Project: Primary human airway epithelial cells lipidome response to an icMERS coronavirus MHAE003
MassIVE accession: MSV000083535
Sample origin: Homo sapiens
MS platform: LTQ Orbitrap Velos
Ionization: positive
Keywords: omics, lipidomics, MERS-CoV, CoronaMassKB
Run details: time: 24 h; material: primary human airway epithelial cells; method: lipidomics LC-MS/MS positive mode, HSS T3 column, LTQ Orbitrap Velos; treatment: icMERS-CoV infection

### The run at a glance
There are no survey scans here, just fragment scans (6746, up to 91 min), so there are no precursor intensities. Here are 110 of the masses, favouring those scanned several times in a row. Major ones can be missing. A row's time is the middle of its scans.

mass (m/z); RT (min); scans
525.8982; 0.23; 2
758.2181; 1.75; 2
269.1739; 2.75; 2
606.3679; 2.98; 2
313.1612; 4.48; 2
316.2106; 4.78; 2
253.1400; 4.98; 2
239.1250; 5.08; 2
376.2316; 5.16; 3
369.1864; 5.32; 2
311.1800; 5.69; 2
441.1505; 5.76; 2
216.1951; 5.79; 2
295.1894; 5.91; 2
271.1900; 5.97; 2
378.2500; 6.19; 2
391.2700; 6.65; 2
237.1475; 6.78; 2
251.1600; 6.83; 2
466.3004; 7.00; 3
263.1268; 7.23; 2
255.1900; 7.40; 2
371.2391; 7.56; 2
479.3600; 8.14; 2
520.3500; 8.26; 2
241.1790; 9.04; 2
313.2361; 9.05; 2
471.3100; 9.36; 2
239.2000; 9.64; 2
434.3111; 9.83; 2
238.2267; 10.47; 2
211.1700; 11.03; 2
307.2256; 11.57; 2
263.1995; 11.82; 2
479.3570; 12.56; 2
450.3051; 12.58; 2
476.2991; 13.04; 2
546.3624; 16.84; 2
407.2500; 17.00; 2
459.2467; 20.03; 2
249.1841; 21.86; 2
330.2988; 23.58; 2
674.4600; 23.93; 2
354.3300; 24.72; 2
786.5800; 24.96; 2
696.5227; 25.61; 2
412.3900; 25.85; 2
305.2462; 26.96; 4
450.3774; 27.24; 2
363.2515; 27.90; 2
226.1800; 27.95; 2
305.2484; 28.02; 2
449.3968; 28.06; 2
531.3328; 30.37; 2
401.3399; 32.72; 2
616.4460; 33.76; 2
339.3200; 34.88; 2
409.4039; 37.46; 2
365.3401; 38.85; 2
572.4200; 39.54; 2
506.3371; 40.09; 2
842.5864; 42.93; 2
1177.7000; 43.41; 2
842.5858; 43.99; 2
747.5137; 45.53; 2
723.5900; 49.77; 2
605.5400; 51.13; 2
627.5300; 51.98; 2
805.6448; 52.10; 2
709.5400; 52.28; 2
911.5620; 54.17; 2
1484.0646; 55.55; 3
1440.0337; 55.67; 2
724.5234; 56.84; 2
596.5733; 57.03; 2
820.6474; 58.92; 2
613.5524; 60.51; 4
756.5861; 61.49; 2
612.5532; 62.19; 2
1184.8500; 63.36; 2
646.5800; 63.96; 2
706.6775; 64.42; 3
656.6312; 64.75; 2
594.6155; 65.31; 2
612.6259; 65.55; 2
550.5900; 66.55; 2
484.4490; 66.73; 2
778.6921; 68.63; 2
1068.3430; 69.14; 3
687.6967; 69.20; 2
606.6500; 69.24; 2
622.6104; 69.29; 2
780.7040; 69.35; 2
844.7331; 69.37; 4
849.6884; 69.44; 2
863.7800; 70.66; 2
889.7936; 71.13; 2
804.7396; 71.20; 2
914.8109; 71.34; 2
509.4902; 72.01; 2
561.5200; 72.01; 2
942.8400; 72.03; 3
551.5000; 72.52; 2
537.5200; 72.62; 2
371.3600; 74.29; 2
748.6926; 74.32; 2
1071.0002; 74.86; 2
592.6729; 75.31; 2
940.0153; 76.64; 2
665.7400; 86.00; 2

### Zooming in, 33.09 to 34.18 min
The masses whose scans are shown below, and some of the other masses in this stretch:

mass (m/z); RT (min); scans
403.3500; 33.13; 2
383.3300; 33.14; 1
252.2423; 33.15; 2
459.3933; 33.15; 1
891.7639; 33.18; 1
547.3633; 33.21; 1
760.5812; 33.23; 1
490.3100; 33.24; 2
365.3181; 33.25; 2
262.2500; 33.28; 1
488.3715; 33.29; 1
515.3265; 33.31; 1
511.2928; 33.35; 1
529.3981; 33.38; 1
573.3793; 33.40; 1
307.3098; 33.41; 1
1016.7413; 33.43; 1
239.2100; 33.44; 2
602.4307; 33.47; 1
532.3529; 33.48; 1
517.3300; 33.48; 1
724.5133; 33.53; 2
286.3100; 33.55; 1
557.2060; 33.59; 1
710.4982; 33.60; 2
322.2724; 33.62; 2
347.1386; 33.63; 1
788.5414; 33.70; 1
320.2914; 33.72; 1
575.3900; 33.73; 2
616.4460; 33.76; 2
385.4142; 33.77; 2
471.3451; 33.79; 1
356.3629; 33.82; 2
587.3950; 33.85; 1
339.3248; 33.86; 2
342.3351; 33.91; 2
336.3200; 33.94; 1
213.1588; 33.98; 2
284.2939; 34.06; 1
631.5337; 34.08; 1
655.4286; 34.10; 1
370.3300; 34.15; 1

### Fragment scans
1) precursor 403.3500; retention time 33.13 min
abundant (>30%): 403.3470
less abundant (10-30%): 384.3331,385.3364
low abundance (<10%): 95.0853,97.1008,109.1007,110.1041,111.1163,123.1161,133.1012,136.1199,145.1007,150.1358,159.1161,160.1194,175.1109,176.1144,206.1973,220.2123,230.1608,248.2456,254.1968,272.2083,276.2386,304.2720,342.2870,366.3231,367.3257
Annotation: Fragments with one fitting formula: 159.1161 C12H15+, 145.1007 C11H13+, 133.1012 C10H13+, 123.1161 C9H15+, 111.1163 C8H15+, 109.1007 C8H13+, 97.1008 C7H13+, 95.0853 C7H11+. No confident formula. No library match.

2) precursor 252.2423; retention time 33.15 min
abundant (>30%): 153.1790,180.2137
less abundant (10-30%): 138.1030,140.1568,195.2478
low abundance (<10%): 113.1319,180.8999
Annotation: Composition C15H30N3+; not identified further. A better scan would help confirm this. Some main peaks are unassigned, so the spectrum may be mixed.

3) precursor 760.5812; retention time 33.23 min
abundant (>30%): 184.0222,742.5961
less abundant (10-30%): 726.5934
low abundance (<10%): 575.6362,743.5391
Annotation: Composition C42H83NO8P+; not identified further. A better scan would help confirm this.

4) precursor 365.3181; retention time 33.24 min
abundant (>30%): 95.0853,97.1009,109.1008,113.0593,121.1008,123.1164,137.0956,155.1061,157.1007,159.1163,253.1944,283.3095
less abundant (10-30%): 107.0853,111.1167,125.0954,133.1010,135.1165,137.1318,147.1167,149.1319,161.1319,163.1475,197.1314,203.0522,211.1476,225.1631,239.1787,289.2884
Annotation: Fragments with one fitting formula: 163.1475 C12H19+, 161.1319 C12H17+, 159.1163 C12H15+, 157.1007 C12H13+, 149.1319 C11H17+, 147.1167 C11H15+, 137.1318 C10H17+, 135.1165 C10H15+, 133.1010 C10H13+, 123.1164 C9H15+, 121.1008 C9H13+, 111.1167 C8H15+, 109.1008 C8H13+, 107.0853 C8H11+, 97.1009 C7H13+, 95.0853 C7H11+. No confident formula. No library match.

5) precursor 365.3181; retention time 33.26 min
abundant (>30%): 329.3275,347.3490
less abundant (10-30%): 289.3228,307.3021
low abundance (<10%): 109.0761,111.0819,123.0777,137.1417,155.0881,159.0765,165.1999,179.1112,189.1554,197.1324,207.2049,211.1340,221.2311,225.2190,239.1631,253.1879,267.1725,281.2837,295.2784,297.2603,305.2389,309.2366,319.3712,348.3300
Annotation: Ion formula probably C27H41+. A better scan would help confirm this. Some main peaks are unassigned, so the spectrum may be mixed.

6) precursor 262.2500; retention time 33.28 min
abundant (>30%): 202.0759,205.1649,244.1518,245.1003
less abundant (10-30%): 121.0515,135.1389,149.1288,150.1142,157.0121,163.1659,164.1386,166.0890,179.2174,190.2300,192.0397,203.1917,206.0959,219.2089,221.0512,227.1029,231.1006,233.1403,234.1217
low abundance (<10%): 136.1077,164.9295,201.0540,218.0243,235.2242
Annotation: Fragments with one fitting formula: 164.1386 C6H18N3O2+. No confident formula. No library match.

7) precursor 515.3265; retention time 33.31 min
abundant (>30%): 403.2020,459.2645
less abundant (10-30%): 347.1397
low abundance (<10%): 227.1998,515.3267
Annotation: Likely formula C31H47O4P ([M+H]+, ion C31H48O4P+). Estimated probability 0.85.
Assigned peaks: 515.3267 = C31H48O4P+ precursor | 459.2645 = C27H40O4P+ loss of C4H8 | 403.2020 = C23H32O4P+ | 347.1397 = C19H24O4P+

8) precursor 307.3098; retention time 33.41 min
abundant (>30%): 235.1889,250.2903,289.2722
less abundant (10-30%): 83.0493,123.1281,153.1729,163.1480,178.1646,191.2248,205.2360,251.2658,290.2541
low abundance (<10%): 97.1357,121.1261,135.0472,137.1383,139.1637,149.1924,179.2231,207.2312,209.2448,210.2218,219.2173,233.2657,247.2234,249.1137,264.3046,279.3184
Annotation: Ion formula probably C20H39N2+. A better scan would help confirm this. Some main peaks are unassigned, so the spectrum may be mixed.

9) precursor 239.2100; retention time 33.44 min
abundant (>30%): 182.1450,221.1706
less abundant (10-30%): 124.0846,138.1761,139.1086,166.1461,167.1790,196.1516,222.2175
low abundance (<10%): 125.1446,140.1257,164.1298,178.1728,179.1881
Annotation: Composition C14H27N2O+; not identified further. A better scan would help confirm this. Some main peaks are unassigned, so the spectrum may be mixed.

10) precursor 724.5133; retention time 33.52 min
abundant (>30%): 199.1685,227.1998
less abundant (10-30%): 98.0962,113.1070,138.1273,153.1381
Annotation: Fragments with one fitting formula: 153.1381 C9H17N2+, 138.1273 C9H16N+, 113.1070 C6H13N2+, 98.0962 C6H12N+. No confident formula. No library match.

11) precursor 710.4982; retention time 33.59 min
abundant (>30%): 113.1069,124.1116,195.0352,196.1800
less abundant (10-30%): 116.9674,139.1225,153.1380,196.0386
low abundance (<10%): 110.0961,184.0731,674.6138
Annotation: Fragments with one fitting formula: 153.1380 C9H17N2+, 139.1225 C8H15N2+, 124.1116 C8H14N+, 113.1069 C6H13N2+. No confident formula. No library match.

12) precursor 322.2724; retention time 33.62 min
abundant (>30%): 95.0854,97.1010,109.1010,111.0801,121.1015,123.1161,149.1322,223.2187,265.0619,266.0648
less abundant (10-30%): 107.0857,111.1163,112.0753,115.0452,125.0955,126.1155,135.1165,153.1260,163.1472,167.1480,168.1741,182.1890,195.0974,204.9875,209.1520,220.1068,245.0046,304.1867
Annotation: Composition C20H36NO2+; not identified further. Estimated probability 0.95.
Assigned peaks: 209.1520 = C13H21O2+ | 182.1890 = C12H24N+ | 168.1741 = C11H22N+ | 163.1472 = C12H19+ | 153.1260 = C10H17O+ | 149.1322 = C11H17+ | 135.1165 = C10H15+ | 125.0955 = C8H13O+ | 123.1161 = C9H15+ | 121.1015 = C9H13+ | 111.1163 = C8H15+ | 111.0801 = C7H11O+ | 109.1010 = C8H13+ | 107.0857 = C8H11+ | 97.1010 = C7H13+ | 95.0854 = C7H11+

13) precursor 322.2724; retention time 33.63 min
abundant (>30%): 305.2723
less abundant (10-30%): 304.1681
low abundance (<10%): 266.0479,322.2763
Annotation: Ion formula probably C20H36NO2+.

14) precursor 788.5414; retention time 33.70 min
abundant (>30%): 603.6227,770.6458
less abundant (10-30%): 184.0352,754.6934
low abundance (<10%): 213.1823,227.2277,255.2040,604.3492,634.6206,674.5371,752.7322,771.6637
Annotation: Ion formula probably C42H79NO10P+. Some main peaks are unassigned, so the spectrum may be mixed.

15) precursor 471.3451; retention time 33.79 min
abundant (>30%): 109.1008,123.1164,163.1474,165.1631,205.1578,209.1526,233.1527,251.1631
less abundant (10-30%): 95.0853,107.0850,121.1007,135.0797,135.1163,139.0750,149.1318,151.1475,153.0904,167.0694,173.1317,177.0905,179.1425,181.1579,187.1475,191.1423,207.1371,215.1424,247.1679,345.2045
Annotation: Likely formula C30H46O4 ([M+H]+, ion C30H47O4+). Estimated probability 0.81.
Assigned peaks: 345.2045 = C21H29O4+ | 251.1631 = C15H23O3+ | 247.1679 = C16H23O2+ | 233.1527 = C15H21O2+ | 215.1424 = C15H19O+ | 209.1526 = C13H21O2+ | 207.1371 = C13H19O2+ | 205.1578 = C14H21O+ | 191.1423 = C13H19O+ | 187.1475 = C14H19+ | 181.1579 = C12H21O+ | 179.1425 = C12H19O+ | 177.0905 = C11H13O2+ | 173.1317 = C13H17+ | 167.0694 = C9H11O3+ | 165.1631 = C12H21+ | 163.1474 = C12H19+ | 153.0904 = C9H13O2+ | 151.1475 = C11H19+ | 149.1318 = C11H17+ | 139.0750 = C8H11O2+ | 135.1163 = C10H15+ | 135.0797 = C9H11O+ | 123.1164 = C9H15+ | 121.1007 = C9H13+ | 109.1008 = C8H13+ | 107.0850 = C8H11+ | 95.0853 = C7H11+

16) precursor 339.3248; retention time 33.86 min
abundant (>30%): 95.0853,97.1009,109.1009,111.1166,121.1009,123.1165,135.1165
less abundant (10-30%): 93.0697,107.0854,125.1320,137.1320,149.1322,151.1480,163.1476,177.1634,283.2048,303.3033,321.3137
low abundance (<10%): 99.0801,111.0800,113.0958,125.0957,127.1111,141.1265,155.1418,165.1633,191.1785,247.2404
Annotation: [M+H]+ of C22H42O2. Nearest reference: FA 22:1; the fit is partial. Double-bond position and branching are not determined.
Assigned peaks: 321.3137 = C22H41O+ loss of H2O | 303.3033 = C22H39+ loss of 2 H2O | 177.1634 = C13H21+ | 165.1633 = C12H21+ | 163.1476 = C12H19+ | 151.1480 = C11H19+ | 149.1322 = C11H17+ | 141.1265 = C9H17O+ | 137.1320 = C10H17+ | 135.1165 = C10H15+ | 127.1111 = C8H15O+ | 125.1320 = C9H17+ | 123.1165 = C9H15+ | 121.1009 = C9H13+ | 113.0958 = C7H13O+ | 111.1166 = C8H15+ | 111.0800 = C7H11O+ | 109.1009 = C8H13+ | 107.0854 = C8H11+ | 99.0801 = C6H11O+ | 97.1009 = C7H13+ | 95.0853 = C7H11+ | 93.0697 = C7H9+

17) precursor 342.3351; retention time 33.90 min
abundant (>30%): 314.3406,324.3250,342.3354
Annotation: Likely formula C21H43NO2 ([M+H]+, ion C21H44NO2+). Estimated probability 0.89.
Assigned peaks: 342.3354 = C21H44NO2+ precursor | 324.3250 = C21H42NO+ loss of H2O | 314.3406 = C20H44NO+ loss of CO

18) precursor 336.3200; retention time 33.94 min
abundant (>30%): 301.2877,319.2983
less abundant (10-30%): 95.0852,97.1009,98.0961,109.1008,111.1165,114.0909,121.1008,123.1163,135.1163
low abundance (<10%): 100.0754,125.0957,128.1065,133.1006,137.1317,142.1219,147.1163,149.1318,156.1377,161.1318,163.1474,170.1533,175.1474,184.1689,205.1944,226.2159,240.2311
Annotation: Fragments with one fitting formula: 135.1163 C10H15+, 133.1006 C10H13+, 123.1163 C9H15+, 121.1008 C9H13+, 111.1165 C8H15+, 109.1008 C8H13+, 98.0961 C6H12N+, 97.1009 C7H13+, 95.0852 C7H11+. No confident formula. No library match.

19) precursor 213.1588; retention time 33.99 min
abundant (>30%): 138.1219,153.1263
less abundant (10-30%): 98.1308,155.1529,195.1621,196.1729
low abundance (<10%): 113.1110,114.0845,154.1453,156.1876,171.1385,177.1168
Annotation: Ion formula probably C11H21N2O2+. Some main peaks are unassigned, so the spectrum may be mixed.

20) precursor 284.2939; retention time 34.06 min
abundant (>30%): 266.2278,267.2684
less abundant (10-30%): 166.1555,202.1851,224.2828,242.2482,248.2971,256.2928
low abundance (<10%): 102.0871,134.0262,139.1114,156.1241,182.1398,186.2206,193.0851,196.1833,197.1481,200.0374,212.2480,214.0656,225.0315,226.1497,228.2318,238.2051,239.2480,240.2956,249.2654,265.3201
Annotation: Composition C18H38NO+; not identified further. Some main peaks are unassigned, so the spectrum may be mixed.

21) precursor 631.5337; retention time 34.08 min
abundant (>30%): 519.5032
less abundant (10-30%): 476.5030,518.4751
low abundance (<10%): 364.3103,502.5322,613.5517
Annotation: Reads as inorganic or metal-containing ion. Estimated probability 0.80.

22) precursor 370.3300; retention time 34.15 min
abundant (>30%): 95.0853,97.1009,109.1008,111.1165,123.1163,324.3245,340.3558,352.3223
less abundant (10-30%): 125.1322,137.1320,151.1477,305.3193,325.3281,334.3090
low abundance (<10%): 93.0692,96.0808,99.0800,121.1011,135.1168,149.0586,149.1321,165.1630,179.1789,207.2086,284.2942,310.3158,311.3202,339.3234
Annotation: Likely formula C22H43NO3 ([M+H]+, ion C22H44NO3+). Estimated probability 0.92.
Assigned peaks: 334.3090 = C22H40NO+ loss of 2 H2O | 324.3245 = C21H42NO+ loss of CH2O2 | 284.2942 = C18H38NO+ loss of C4H6O2 | 179.1789 = C13H23+ | 165.1630 = C12H21+ | 151.1477 = C11H19+ | 137.1320 = C10H17+ | 135.1168 = C10H15+ | 125.1322 = C9H17+ | 123.1163 = C9H15+ | 121.1011 = C9H13+ | 111.1165 = C8H15+ | 109.1008 = C8H13+ | 97.1009 = C7H13+ | 95.0853 = C7H11+ | 93.0692 = C7H9+

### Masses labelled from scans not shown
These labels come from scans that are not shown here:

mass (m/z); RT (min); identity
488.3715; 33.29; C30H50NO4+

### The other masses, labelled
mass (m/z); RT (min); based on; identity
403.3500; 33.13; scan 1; no label
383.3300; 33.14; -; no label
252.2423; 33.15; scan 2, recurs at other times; probably C15H30N3+ (the spectrum may be mixed) (perhaps background, or a peak's tail)
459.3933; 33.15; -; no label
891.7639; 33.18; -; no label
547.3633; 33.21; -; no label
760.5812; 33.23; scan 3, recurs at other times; probably C42H83NO8P+ (perhaps background, or a peak's tail)
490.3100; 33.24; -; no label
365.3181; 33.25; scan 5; tentatively C27H41+ (the spectrum may be mixed)
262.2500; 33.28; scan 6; no label
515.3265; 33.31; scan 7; probably C31H47O4P [M+H]+
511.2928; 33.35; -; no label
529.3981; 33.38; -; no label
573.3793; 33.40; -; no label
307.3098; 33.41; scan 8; tentatively C20H39N2+ (the spectrum may be mixed)
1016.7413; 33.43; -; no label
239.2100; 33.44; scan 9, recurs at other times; probably C14H27N2O+ (the spectrum may be mixed) (perhaps background, or a peak's tail)
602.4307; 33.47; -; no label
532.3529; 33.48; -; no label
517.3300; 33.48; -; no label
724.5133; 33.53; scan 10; no label
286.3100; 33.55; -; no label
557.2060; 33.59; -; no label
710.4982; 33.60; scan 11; no label
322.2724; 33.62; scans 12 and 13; C20H36NO2+
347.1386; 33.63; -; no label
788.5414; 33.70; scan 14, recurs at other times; tentatively C42H79NO10P+ (the spectrum may be mixed) (perhaps background, or a peak's tail)
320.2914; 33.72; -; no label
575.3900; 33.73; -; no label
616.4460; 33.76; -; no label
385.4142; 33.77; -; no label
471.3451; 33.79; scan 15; probably C30H46O4 [M+H]+
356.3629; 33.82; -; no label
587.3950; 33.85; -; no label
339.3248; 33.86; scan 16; tentatively FA 22:1 or an isomer, C22H42O2 [M+H]+
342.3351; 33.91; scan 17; probably C21H43NO2 [M+H]+
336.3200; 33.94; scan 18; no label
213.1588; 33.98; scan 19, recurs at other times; tentatively C11H21N2O2+ (the spectrum may be mixed) (perhaps background, or a peak's tail)
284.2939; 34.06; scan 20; probably C18H38NO+ (the spectrum may be mixed)
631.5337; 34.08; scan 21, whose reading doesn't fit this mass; no label
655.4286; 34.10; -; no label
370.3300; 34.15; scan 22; probably C22H43NO3 [M+H]+